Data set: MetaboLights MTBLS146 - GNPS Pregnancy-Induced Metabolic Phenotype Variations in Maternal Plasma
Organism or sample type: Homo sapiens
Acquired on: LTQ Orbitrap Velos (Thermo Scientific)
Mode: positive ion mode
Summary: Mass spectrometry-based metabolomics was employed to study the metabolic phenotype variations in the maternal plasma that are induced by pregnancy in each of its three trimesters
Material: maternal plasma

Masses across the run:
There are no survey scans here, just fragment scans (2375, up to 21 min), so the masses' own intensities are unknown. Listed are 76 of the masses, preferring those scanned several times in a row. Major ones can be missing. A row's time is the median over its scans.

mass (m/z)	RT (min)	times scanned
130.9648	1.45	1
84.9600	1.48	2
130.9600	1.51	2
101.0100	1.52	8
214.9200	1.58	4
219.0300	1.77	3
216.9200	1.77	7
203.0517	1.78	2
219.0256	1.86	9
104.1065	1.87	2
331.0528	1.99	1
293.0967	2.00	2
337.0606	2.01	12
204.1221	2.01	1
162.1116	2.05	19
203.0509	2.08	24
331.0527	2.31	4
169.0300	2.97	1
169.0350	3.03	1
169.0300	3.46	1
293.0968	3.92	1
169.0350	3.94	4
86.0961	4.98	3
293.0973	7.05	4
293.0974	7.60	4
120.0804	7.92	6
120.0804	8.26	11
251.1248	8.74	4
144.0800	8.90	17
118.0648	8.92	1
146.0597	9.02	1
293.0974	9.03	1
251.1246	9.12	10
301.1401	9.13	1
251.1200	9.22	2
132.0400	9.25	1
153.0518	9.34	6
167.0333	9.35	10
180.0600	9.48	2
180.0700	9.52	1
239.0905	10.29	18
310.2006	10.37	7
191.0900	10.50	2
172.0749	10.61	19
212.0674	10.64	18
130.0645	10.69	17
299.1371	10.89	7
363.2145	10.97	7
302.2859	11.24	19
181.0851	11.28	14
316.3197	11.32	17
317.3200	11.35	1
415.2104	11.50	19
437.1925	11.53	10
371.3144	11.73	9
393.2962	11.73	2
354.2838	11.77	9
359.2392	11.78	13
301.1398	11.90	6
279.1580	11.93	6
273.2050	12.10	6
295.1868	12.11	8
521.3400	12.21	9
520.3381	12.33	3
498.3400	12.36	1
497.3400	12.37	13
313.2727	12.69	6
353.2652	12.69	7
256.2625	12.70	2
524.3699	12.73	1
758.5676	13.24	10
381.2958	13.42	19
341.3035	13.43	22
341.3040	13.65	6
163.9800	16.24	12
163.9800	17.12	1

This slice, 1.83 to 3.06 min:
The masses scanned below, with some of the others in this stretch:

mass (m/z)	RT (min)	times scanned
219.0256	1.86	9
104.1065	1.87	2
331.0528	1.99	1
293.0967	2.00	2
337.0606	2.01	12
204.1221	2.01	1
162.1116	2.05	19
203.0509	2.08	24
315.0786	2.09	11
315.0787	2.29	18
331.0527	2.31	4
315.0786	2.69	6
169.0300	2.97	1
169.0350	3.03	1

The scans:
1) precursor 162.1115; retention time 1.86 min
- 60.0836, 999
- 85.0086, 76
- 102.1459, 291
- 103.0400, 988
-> Ion formula probably C7H16NO3+. A better scan would help confirm this. Some main peaks are unassigned, so the spectrum may be mixed.

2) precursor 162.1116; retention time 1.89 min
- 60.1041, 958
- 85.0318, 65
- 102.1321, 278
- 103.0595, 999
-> Ion formula probably C7H16NO3+. A better scan would help confirm this. Some main peaks are unassigned, so the spectrum may be mixed.

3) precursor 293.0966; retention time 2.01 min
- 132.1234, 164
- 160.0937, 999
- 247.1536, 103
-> Composition C10H17N2O8+; not identified further. A better scan would help confirm this. Some main peaks are unassigned, so the spectrum may be mixed.

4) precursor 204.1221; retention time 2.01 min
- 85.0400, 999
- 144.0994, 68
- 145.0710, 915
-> Composition C9H18NO4+; not identified further. A better scan would help confirm this. Some main peaks are unassigned, so the spectrum may be mixed.

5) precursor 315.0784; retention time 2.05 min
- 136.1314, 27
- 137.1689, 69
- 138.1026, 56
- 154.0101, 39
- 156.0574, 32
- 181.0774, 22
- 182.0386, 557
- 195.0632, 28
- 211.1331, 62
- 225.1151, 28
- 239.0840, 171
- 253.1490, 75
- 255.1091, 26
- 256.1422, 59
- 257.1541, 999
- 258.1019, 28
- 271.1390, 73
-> Ion formula probably C10H16N2NaO8+. A better scan would help confirm this. Some main peaks are unassigned, so the spectrum may be mixed.

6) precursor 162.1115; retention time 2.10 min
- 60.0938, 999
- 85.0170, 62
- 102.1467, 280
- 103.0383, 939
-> Ion formula probably C7H16NO3+. Some main peaks are unassigned, so the spectrum may be mixed.

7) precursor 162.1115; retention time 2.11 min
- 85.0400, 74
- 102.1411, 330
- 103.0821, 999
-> Ion formula probably C7H16NO3+. A better scan would help confirm this. Some main peaks are unassigned, so the spectrum may be mixed.

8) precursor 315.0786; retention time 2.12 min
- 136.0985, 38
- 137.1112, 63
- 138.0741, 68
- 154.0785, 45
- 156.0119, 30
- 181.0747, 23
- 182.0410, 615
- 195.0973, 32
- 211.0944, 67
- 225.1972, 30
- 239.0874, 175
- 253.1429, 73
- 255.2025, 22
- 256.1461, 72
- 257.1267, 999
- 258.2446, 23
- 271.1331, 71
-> Ion formula probably C10H16N2NaO8+. A better scan would help confirm this. Some main peaks are unassigned, so the spectrum may be mixed.

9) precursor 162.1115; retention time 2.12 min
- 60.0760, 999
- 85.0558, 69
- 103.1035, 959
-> Ion formula probably C7H16NO3+. A better scan would help confirm this. Some main peaks are unassigned, so the spectrum may be mixed.

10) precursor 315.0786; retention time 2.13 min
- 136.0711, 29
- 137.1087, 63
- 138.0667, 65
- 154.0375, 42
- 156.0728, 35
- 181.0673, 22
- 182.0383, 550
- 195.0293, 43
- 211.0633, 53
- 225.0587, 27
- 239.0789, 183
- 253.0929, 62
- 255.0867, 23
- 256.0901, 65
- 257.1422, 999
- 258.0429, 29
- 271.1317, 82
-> Ion formula probably C10H16N2NaO8+. A better scan would help confirm this. Some main peaks are unassigned, so the spectrum may be mixed.

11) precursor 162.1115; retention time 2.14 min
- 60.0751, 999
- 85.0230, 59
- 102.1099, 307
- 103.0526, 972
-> Ion formula probably C7H16NO3+. A better scan would help confirm this. Some main peaks are unassigned, so the spectrum may be mixed.

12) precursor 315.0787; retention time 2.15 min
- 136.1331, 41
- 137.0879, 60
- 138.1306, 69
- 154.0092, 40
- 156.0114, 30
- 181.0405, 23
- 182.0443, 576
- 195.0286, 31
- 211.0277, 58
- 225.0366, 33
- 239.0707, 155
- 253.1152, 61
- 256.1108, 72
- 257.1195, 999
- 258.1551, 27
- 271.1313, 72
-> Ion formula probably C10H16N2NaO8+. A better scan would help confirm this. Some main peaks are unassigned, so the spectrum may be mixed.

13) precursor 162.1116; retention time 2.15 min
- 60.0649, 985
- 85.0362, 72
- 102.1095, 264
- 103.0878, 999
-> Ion formula probably C7H16NO3+. A better scan would help confirm this. Some main peaks are unassigned, so the spectrum may be mixed.

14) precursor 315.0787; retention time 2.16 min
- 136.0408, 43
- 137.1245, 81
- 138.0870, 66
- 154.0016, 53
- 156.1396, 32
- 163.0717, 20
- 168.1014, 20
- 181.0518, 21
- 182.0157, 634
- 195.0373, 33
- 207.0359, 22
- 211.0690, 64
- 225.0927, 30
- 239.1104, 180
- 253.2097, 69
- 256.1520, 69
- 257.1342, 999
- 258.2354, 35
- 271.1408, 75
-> Ion formula probably C10H16N2NaO8+. A better scan would help confirm this. Some main peaks are unassigned, so the spectrum may be mixed.

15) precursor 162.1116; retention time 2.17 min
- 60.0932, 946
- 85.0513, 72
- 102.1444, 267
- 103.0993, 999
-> Ion formula probably C7H16NO3+. A better scan would help confirm this. Some main peaks are unassigned, so the spectrum may be mixed.

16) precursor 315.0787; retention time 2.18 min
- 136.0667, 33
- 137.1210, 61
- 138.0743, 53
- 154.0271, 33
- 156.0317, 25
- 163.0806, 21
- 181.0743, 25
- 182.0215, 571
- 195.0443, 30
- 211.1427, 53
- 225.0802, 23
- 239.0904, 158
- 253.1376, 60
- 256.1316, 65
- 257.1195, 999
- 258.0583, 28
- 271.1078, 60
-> Ion formula probably C10H16N2NaO8+. A better scan would help confirm this. Some main peaks are unassigned, so the spectrum may be mixed.

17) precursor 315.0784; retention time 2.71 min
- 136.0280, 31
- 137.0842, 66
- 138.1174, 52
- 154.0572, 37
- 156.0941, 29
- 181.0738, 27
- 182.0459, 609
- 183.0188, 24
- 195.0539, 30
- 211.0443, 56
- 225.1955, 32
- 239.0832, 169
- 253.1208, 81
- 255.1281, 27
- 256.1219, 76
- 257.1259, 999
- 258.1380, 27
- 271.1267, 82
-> Ion formula probably C10H16N2NaO8+. A better scan would help confirm this. Some main peaks are unassigned, so the spectrum may be mixed.

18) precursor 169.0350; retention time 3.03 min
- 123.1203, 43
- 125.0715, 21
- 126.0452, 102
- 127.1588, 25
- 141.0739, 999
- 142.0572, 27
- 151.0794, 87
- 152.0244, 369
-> Ion formula probably C5H5N4O3+. A better scan would help confirm this. Some main peaks are unassigned, so the spectrum may be mixed.

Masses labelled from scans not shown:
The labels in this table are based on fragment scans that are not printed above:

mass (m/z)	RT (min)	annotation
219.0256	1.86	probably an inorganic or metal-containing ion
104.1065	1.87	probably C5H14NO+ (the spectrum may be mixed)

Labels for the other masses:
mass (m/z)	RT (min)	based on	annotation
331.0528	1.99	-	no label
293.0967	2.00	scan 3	probably C10H17N2O8+ (the spectrum may be mixed)
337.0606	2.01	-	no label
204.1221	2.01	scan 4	probably C9H18NO4+ (the spectrum may be mixed)
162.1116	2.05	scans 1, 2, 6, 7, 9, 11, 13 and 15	tentatively C7H16NO3+ (the spectrum may be mixed)
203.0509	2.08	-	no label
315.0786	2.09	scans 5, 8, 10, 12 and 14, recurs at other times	tentatively C10H16N2NaO8+ (the spectrum may be mixed) (perhaps background, or a peak's tail)
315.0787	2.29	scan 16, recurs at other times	tentatively C10H16N2NaO8+ (the spectrum may be mixed) (perhaps background, or a peak's tail)
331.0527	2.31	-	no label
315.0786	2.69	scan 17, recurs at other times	tentatively C10H16N2NaO8+ (the spectrum may be mixed) (perhaps background, or a peak's tail)
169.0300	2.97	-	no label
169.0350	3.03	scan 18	tentatively C5H5N4O3+ (the spectrum may be mixed)